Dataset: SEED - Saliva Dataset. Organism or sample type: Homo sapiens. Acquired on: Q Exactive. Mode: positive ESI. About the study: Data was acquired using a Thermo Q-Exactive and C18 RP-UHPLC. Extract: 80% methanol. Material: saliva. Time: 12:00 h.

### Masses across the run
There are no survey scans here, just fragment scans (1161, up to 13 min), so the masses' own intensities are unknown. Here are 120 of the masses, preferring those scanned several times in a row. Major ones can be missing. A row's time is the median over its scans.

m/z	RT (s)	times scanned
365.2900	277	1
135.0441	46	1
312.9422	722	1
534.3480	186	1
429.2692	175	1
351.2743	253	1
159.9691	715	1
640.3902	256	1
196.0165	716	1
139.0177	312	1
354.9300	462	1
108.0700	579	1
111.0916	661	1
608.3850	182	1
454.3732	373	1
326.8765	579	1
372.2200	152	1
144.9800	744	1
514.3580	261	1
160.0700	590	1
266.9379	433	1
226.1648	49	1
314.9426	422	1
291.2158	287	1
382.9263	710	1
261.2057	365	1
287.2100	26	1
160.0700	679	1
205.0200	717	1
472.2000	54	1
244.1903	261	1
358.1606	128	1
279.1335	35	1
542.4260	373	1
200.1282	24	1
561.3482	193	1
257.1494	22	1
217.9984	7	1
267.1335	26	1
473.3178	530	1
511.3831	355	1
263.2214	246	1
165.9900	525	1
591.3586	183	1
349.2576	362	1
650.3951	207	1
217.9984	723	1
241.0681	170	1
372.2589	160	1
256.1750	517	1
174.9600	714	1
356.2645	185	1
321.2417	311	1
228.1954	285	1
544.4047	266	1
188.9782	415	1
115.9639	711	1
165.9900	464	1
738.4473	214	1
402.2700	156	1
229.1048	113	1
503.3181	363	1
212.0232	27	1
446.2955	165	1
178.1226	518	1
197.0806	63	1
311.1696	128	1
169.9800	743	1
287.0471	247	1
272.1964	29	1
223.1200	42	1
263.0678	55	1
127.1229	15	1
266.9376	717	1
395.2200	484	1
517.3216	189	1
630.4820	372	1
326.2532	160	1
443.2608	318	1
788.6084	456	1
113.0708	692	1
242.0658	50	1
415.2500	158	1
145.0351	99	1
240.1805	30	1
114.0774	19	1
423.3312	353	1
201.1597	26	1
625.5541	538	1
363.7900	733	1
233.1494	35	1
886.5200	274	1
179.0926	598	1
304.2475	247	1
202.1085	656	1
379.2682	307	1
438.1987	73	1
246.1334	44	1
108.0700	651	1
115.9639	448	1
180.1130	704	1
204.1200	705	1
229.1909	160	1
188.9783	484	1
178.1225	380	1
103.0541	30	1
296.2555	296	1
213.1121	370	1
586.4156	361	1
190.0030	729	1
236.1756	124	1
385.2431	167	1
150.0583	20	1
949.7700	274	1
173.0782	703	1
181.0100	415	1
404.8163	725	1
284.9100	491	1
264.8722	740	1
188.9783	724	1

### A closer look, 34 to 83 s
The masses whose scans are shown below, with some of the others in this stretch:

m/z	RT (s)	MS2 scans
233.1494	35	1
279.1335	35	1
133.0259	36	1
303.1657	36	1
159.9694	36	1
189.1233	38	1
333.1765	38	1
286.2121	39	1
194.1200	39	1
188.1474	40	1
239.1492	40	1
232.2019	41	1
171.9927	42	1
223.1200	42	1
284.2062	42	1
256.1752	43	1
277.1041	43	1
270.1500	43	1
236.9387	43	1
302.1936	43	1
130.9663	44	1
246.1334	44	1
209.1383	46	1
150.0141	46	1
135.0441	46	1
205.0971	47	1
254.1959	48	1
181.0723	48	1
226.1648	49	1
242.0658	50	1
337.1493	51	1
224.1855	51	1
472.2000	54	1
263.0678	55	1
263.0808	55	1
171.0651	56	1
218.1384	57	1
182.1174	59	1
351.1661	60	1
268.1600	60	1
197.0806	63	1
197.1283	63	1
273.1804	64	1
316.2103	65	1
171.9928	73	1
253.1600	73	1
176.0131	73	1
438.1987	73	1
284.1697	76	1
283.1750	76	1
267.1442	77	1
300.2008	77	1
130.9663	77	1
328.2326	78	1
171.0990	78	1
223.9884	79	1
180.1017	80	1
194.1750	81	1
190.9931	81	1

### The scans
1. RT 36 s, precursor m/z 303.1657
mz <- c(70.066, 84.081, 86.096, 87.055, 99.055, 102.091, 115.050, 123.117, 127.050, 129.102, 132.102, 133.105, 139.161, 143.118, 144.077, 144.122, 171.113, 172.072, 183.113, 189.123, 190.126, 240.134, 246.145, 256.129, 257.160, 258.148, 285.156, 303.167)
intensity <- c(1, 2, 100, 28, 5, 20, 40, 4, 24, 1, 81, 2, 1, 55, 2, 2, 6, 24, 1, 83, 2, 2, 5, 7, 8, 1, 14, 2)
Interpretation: C12H23N4O5+; most likely C12H22N4O5 as [M+H]+. No structure assigned.
Annotated peaks: 303.167 C12H23N4O5+ (precursor); 285.156 C12H21N4O4+; 257.160 C11H21N4O3+; 256.129 C11H18N3O4+; 246.145 C10H20N3O4+; 189.123 C8H17N2O3+; 172.072 C6H10N3O3+; 171.113 C8H15N2O2+; 143.118 C7H15N2O+; 132.102 C6H14NO2+; 127.050 C5H7N2O2+; 123.117 C9H15+; 115.050 C4H7N2O2+; 102.091 C5H12NO+; 99.055 C4H7N2O+; 87.055 C3H7N2O+; 86.096 C5H12N+
Chance of each structure for C12H22N4O5 [M+H]+: 0.13 CC(C)CC(NC(=O)CNC(=O)CNC(=O)CN)C(=O)O; 0.87 not listed

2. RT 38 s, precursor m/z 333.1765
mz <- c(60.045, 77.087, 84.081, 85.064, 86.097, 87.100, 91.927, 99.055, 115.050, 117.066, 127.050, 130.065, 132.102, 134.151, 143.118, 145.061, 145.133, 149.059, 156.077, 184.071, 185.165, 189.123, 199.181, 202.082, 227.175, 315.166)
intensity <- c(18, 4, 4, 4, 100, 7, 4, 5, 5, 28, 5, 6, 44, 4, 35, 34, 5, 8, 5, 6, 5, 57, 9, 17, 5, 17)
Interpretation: C13H25N4O6+; most likely C13H24N4O6 as [M+H]+. No structure assigned.
Annotated peaks: 315.166 C13H23N4O5+; 227.175 C12H23N2O2+; 202.082 C7H12N3O4+; 199.181 C11H23N2O+; 189.123 C8H17N2O3+; 185.165 C10H21N2O+; 184.071 C7H10N3O3+; 156.077 C6H10N3O2+; 149.059 C9H9O2+; 145.133 C7H17N2O+; 145.061 C5H9N2O3+; 143.118 C7H15N2O+; 132.102 C6H14NO2+; 130.065 C9H8N+; 127.050 C5H7N2O2+; 117.066 C4H9N2O2+; 115.050 C4H7N2O2+; 99.055 C4H7N2O+; 86.097 C5H12N+; 85.064 C5H9O+; 84.081 C5H10N+; 60.045 C2H6NO+
Chance of each structure for C13H24N4O6 [M+H]+: 0.13 CC(C)CC(NC(=O)CNC(=O)CNC(=O)C(N)CO)C(=O)O (in silico); 0.07 Gly-Ser-Gly-Leu, CC(C)CC(NC(=O)CNC(=O)C(CO)NC(=O)CN)C(=O)O; 0.06 CCC(C)C(NC(=O)CNC(=O)CNC(=O)C(N)CO)C(=O)O (in silico); 0.74 not listed

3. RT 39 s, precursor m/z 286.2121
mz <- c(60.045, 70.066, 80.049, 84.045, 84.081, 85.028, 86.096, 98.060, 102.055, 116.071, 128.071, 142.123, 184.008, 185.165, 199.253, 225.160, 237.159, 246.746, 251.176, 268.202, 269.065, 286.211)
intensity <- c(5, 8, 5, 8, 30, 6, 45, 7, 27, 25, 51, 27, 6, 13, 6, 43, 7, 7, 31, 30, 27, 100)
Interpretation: Ion formula probably C14H28N3O3+. Another ion of the same compound would help confirm this.
Annotated peaks: 286.211 C14H28N3O3+ (precursor); 268.202 C14H26N3O2+; 251.176 C14H23N2O2+; 237.159 C13H21N2O2+; 225.160 C12H21N2O2+; 185.165 C10H21N2O+; 142.123 C8H16NO+; 128.071 C6H10NO2+; 116.071 C5H10NO2+; 102.055 C4H8NO2+; 98.060 C5H8NO+; 86.096 C5H12N+; 85.028 C4H5O2+; 84.081 C5H10N+; 84.045 C4H6NO+; 80.049 C5H6N+; 70.066 C4H8N+; 60.045 C2H6NO+

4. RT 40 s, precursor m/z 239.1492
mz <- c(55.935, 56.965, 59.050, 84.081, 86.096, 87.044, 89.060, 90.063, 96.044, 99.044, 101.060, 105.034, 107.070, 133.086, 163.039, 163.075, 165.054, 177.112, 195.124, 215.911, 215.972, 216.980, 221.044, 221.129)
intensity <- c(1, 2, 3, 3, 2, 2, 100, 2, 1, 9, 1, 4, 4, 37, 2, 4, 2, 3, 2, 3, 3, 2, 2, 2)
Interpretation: Ion formula C10H23O6+; adduct and structure open. Possibly formed in the source.
Annotated peaks: 133.086 C6H13O3+; 99.044 C5H7O2+; 89.060 C4H9O2+

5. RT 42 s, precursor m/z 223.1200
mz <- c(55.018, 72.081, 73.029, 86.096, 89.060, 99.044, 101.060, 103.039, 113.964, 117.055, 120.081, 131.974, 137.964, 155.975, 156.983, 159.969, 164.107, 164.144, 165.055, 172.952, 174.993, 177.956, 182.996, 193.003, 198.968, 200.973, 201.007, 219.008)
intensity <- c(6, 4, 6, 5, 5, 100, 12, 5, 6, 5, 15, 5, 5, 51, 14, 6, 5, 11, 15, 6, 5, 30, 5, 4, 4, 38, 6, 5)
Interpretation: By mass alone: 164.107 C10H14NO+, 120.081 C8H10N+, 101.060 C5H9O2+, 89.060 C4H9O2+, 73.029 C3H5O2+. No formula scored well. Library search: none.

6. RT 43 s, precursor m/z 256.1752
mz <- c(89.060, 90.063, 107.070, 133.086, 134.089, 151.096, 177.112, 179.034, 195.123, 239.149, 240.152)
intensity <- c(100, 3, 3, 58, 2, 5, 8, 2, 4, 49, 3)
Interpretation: Likely pentaethylene glycol, OCCOCCOCCOCCOCCO or a close isomer (C10H22O6, [M+NH4]+).
Annotated peaks: 239.149 C10H23O6+; 177.112 C8H17O4+; 151.096 C6H15O4+; 133.086 C6H13O3+; 89.060 C4H9O2+
Chance of each structure for C10H22O6 [M+NH4]+: 0.46 pentaethylene glycol, OCCOCCOCCOCCOCCO; 0.54 not listed

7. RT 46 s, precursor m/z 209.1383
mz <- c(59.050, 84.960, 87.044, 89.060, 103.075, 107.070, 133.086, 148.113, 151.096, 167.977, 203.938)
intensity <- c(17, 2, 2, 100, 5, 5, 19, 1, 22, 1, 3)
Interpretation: Ion formula C9H21O5+; adduct and structure open. Class: Organooxygen compounds.
Annotated peaks: 151.096 C6H15O4+; 133.086 C6H13O3+; 107.070 C4H11O3+; 103.075 C5H11O2+; 89.060 C4H9O2+; 59.050 C3H7O+

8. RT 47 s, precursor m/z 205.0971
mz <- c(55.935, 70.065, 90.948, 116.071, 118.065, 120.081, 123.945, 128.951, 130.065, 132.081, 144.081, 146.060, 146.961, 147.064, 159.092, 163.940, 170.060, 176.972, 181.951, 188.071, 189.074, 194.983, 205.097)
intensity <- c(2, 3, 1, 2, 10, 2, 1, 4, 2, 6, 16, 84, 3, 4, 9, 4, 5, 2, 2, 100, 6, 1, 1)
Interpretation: Putatively Tryptophan (C11H12N2O2, [M+H]+): NC(Cc1c[nH]c2ccccc12)C(=O)O Could also be O=C(O)CNCc1c[nH]c2ccccc12.
Annotated peaks: 205.097 C11H13N2O2+ (precursor); 188.071 C11H10NO2+; 170.060 C11H8NO+; 159.092 C10H11N2+; 146.060 C9H8NO+; 144.081 C10H10N+; 132.081 C9H10N+; 130.065 C9H8N+; 118.065 C8H8N+

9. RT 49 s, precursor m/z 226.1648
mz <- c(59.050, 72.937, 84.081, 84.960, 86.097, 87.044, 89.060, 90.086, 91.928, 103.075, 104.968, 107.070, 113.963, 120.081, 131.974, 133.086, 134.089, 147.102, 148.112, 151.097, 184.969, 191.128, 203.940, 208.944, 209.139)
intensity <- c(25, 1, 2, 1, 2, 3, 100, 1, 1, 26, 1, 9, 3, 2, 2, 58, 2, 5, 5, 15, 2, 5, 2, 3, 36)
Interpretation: C9H24NO5+; most likely C9H20O5 as [M+NH4]+. No structure assigned. Class: Organooxygen compounds.
Annotated peaks: 209.139 C9H21O5+; 191.128 C9H19O4+; 151.097 C6H15O4+; 147.102 C7H15O3+; 133.086 C6H13O3+; 107.070 C4H11O3+; 103.075 C5H11O2+; 89.060 C4H9O2+; 59.050 C3H7O+
Chance of each structure for C9H20O5 [M+NH4]+: 0.45 COCCOCCOCCOCCO; 0.05 3-[2-[2-(2-hydroxyethoxy)ethoxy]ethoxy]propan-1-ol, OCCCOCCOCCOCCO (in silico); 0.03 1-[2-[2-(2-hydroxyethoxy)ethoxy]ethoxy]propan-2-ol, CC(O)COCCOCCOCCO (in silico); 0.47 not listed

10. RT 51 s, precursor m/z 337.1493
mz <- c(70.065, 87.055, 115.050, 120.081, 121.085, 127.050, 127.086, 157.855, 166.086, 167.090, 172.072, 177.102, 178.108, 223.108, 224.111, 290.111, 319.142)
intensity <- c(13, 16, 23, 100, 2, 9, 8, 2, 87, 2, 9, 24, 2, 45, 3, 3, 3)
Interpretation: C15H21N4O5+; most likely C15H20N4O5 as [M+H]+. No structure assigned. Class: Polypeptides.
Annotated peaks: 223.108 C11H15N2O3+; 177.102 C10H13N2O+; 172.072 C6H10N3O3+; 166.086 C9H12NO2+; 127.086 C6H11N2O+; 127.050 C5H7N2O2+; 120.081 C8H10N+; 115.050 C4H7N2O2+; 87.055 C3H7N2O+; 70.065 C4H8N+
Chance of each structure for C15H20N4O5 [M+H]+: 0.22 NCC(=O)NCC(=O)NCC(=O)NC(Cc1ccccc1)C(=O)O (in silico); 0.78 not listed

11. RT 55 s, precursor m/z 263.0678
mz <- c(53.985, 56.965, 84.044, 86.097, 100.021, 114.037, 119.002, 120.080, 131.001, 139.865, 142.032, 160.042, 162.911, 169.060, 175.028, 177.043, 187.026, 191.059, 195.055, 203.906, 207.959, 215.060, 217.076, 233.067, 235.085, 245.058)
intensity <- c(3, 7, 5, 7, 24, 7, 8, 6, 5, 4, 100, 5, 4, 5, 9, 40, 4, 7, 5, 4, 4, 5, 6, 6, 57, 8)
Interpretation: By mass alone: 120.080 C8H10N+, 86.097 C5H12N+. No formula scored well. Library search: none.

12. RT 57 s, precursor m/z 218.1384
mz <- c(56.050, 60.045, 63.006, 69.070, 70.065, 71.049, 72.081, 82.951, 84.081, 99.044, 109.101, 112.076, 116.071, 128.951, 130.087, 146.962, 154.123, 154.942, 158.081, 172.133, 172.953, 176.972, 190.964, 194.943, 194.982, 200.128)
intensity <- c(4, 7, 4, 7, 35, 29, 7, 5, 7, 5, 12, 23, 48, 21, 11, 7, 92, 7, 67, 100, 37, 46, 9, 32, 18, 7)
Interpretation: Ion formula C10H20NO4+; adduct and structure open.
Annotated peaks: 200.128 C10H18NO3+; 172.133 C9H18NO2+; 158.081 C7H12NO3+; 154.123 C9H16NO+; 130.087 C6H12NO2+; 116.071 C5H10NO2+; 112.076 C6H10NO+; 109.101 C8H13+; 99.044 C5H7O2+; 84.081 C5H10N+; 72.081 C4H10N+; 71.049 C4H7O+; 70.065 C4H8N+; 69.070 C5H9+; 60.045 C2H6NO+

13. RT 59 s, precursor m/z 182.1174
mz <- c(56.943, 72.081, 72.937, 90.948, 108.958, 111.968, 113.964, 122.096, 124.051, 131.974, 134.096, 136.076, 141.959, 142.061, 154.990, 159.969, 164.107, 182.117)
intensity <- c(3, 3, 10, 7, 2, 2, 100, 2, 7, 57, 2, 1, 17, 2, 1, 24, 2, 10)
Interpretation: Ion formula probably C10H16NO2+. Another ion of the same compound would help confirm this. Some main peaks are unassigned, so the spectrum may be mixed.

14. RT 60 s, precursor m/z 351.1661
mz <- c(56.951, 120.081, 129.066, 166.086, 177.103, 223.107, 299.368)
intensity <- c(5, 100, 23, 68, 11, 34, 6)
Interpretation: C16H23N4O5+; most likely C16H22N4O5 as [M+H]+. No structure assigned.
Annotated peaks: 223.107 C11H15N2O3+; 177.103 C10H13N2O+; 166.086 C9H12NO2+; 129.066 C5H9N2O2+; 120.081 C8H10N+
Chance of each structure for C16H22N4O5 [M+H]+: 0.20 CC(N)C(=O)NCC(=O)NCC(=O)NC(Cc1ccccc1)C(=O)O (in silico); 0.80 not listed

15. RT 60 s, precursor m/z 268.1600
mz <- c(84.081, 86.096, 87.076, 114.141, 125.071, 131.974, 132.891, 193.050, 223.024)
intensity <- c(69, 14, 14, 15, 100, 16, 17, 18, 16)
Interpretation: No formula scored well. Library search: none.

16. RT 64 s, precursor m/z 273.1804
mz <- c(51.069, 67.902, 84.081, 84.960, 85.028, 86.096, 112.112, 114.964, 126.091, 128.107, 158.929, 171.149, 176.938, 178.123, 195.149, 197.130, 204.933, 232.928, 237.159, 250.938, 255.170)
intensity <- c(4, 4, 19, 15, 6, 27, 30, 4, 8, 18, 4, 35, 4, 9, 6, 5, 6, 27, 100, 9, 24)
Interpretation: C13H25N2O4+; most likely C13H24N2O4 as [M+H]+. No structure assigned.
Annotated peaks: 255.170 C13H23N2O3+; 237.159 C13H21N2O2+; 195.149 C11H19N2O+; 178.123 C11H16NO+; 171.149 C9H19N2O+; 128.107 C7H14NO+; 126.091 C7H12NO+; 112.112 C7H14N+; 86.096 C5H12N+; 85.028 C4H5O2+; 84.081 C5H10N+

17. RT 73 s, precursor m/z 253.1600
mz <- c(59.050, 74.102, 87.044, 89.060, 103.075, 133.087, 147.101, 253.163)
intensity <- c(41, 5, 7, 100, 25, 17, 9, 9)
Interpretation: By mass alone: 133.087 C6H13O3+, 89.060 C4H9O2+, 59.050 C3H7O+. No formula scored well. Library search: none.

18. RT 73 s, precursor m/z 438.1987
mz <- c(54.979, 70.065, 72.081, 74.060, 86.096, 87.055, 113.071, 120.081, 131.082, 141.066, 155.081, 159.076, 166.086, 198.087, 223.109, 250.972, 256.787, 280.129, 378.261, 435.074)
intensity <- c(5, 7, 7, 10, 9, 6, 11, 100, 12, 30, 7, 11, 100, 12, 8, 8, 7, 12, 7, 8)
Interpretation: C19H28N5O7+; most likely C19H27N5O7 as [M+H]+. No structure assigned. Class: Polypeptides.
Annotated peaks: 280.129 C13H18N3O4+; 223.109 C11H15N2O3+; 198.087 C8H12N3O3+; 166.086 C9H12NO2+; 159.076 C6H11N2O3+; 155.081 C7H11N2O2+; 141.066 C6H9N2O2+; 131.082 C5H11N2O2+; 120.081 C8H10N+; 113.071 C5H9N2O+; 87.055 C3H7N2O+; 86.096 C5H12N+; 74.060 C3H8NO+; 72.081 C4H10N+; 70.065 C4H8N+
Chance of each structure for C19H27N5O7 [M+H]+: 0.15 CC(O)C(NC(=O)CN)C(=O)NCC(=O)NCC(=O)NC(Cc1ccccc1)C(=O)O (in silico); 0.85 not listed

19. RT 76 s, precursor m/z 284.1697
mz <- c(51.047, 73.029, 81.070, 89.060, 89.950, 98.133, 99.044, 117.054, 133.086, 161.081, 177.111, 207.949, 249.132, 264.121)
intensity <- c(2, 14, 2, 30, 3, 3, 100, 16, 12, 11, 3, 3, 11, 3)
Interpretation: C11H26NO7+; most likely C11H22O7 as [M+NH4]+. No structure assigned.
Annotated peaks: 133.086 C6H13O3+; 117.054 C5H9O3+; 99.044 C5H7O2+; 89.060 C4H9O2+; 73.029 C3H5O2+
Chance of each structure for C11H22O7 [M+NH4]+: 0.10 O=C(O)CCOCCOCCOCCOCCO (in silico); 0.05 O=C(CCOCCOCCOCCO)OCCO (in silico); 0.85 not listed

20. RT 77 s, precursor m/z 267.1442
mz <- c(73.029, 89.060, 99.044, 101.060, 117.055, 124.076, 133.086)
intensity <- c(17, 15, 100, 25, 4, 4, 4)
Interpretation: Appears at about the same time as scan 19, and together they fit one molecule, C11H22O7, as [M+NH4]+ there and [M+H]+ here. That would make the ion C11H23O7+.
Annotated peaks: 133.086 C6H13O3+; 117.055 C5H9O3+; 101.060 C5H9O2+; 99.044 C5H7O2+; 89.060 C4H9O2+; 73.029 C3H5O2+
Chance of each structure for C11H22O7 [M+H]+: 0.04 O=C(O)CCOCCOCCOCCOCCO (in silico); 0.03 O=C(CCO)OCCOCCOCCOCCO (in silico); 0.03 O=C(CCOCCO)OCCOCCOCCO (in silico); 0.90 not listed

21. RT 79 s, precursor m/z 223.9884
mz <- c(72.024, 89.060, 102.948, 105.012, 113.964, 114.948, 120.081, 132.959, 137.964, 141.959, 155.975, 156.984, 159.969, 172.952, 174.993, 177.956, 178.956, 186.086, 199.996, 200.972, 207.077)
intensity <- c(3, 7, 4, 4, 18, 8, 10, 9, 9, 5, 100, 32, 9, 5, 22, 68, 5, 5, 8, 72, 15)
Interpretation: Likely inorganic or metal-containing ion.

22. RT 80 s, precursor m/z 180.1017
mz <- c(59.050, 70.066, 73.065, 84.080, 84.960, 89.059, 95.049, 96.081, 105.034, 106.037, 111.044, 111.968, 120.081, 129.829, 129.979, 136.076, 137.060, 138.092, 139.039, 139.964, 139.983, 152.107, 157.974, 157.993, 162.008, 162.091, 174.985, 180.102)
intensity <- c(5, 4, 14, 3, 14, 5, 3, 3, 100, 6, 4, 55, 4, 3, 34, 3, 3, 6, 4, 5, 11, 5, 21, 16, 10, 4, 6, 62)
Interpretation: Ion formula C10H14NO2+; adduct and structure open. A better scan would help confirm this.

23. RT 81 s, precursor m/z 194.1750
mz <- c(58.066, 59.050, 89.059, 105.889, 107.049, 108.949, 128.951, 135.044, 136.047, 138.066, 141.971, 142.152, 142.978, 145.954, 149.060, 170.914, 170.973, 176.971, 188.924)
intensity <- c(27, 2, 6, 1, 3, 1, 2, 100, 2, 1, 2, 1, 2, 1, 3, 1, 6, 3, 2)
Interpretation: Ion formula probably C9H24NO3+. This spectrum alone may not be enough to confirm it.

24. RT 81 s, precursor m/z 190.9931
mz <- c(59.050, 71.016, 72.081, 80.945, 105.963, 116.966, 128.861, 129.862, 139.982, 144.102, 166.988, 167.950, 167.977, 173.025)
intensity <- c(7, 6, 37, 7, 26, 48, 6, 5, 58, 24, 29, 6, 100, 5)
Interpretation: Likely inorganic or metal-containing ion.

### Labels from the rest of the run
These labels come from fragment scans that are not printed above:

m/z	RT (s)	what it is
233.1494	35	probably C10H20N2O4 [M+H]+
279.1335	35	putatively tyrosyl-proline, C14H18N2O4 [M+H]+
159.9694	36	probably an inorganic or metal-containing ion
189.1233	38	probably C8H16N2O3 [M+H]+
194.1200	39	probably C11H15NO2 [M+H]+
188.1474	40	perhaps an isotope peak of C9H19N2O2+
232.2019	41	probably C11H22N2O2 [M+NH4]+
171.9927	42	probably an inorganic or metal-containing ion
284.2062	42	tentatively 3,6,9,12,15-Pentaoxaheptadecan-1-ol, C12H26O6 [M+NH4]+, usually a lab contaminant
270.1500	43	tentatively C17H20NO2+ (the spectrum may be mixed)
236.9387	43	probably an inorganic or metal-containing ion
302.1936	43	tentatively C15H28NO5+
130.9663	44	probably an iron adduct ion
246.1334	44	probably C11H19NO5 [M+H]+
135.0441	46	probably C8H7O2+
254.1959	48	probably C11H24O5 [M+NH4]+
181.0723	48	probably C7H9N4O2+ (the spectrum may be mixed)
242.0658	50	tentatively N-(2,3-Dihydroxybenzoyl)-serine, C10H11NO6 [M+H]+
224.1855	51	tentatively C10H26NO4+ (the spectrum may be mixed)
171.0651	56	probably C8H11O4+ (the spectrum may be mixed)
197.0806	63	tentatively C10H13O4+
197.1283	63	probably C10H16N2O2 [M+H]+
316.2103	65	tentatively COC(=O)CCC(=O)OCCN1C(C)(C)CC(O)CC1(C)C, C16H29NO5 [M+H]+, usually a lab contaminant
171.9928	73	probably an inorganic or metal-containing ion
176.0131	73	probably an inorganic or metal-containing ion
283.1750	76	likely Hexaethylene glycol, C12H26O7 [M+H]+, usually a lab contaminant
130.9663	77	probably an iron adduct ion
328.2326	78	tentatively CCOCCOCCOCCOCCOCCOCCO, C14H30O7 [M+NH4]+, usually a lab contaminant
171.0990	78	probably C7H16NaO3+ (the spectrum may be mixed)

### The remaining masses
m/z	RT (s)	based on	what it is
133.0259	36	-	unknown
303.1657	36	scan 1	probably C12H22N4O5 [M+H]+
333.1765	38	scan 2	probably C13H24N4O6 [M+H]+
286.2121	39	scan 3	tentatively C14H28N3O3+
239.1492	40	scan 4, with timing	probably [M+H]+ of the molecule that gives 256.1752 (likely pentaethylene glycol or an isomer), usually a lab contaminant
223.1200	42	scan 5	unknown
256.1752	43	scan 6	likely pentaethylene glycol or an isomer, C10H22O6 [M+NH4]+, usually a lab contaminant
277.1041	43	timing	probably [M+K]+ of the molecule that gives 256.1752 (likely pentaethylene glycol or an isomer), usually a lab contaminant
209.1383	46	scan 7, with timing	probably [M+H]+ of the molecule that gives 226.1648 (C9H20O5)
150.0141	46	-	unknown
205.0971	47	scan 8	putatively Tryptophan or an isomer, C11H12N2O2 [M+H]+
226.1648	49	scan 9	probably C9H20O5 [M+NH4]+
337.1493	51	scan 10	probably C15H20N4O5 [M+H]+
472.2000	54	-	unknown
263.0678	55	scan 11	unknown
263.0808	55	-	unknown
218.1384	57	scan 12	C10H20NO4+
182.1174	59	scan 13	tentatively C10H16NO2+ (the spectrum may be mixed)
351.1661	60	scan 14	probably C16H22N4O5 [M+H]+
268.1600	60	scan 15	unknown
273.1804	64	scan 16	probably C13H24N2O4 [M+H]+
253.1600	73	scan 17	unknown
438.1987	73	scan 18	probably C19H27N5O7 [M+H]+
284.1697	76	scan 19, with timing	probably [M+NH4]+ of the molecule that gives 267.1442 (C11H22O7)
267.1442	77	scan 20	probably C11H22O7 [M+H]+
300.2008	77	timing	probably [M+NH4]+ of the molecule that gives 283.1750 (likely Hexaethylene glycol), usually a lab contaminant
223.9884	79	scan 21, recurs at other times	probably an inorganic or metal-containing ion (perhaps background, or a peak's tail)
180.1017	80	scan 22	probably C10H14NO2+
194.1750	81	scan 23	tentatively C9H24NO3+
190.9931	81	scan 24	probably an inorganic or metal-containing ion

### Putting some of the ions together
- At 43 s, 3 masses probably come from one molecule, likely pentaethylene glycol or an isomer (C10H22O6), usually a lab contaminant: 256.1752 [M+NH4]+, 239.1492 [M+H]+ and 277.1041 [M+K]+.
- At 49 s, 2 masses probably come from one molecule, C9H20O5: 226.1648 [M+NH4]+ and 209.1383 [M+H]+.
- At 76 s, 2 masses probably come from one molecule, likely Hexaethylene glycol (C12H26O7), usually a lab contaminant: 283.1750 [M+H]+ and 300.2008 [M+NH4]+.
- At 77 s, 2 masses probably come from one molecule, C11H22O7: 267.1442 [M+H]+ and 284.1697 [M+NH4]+.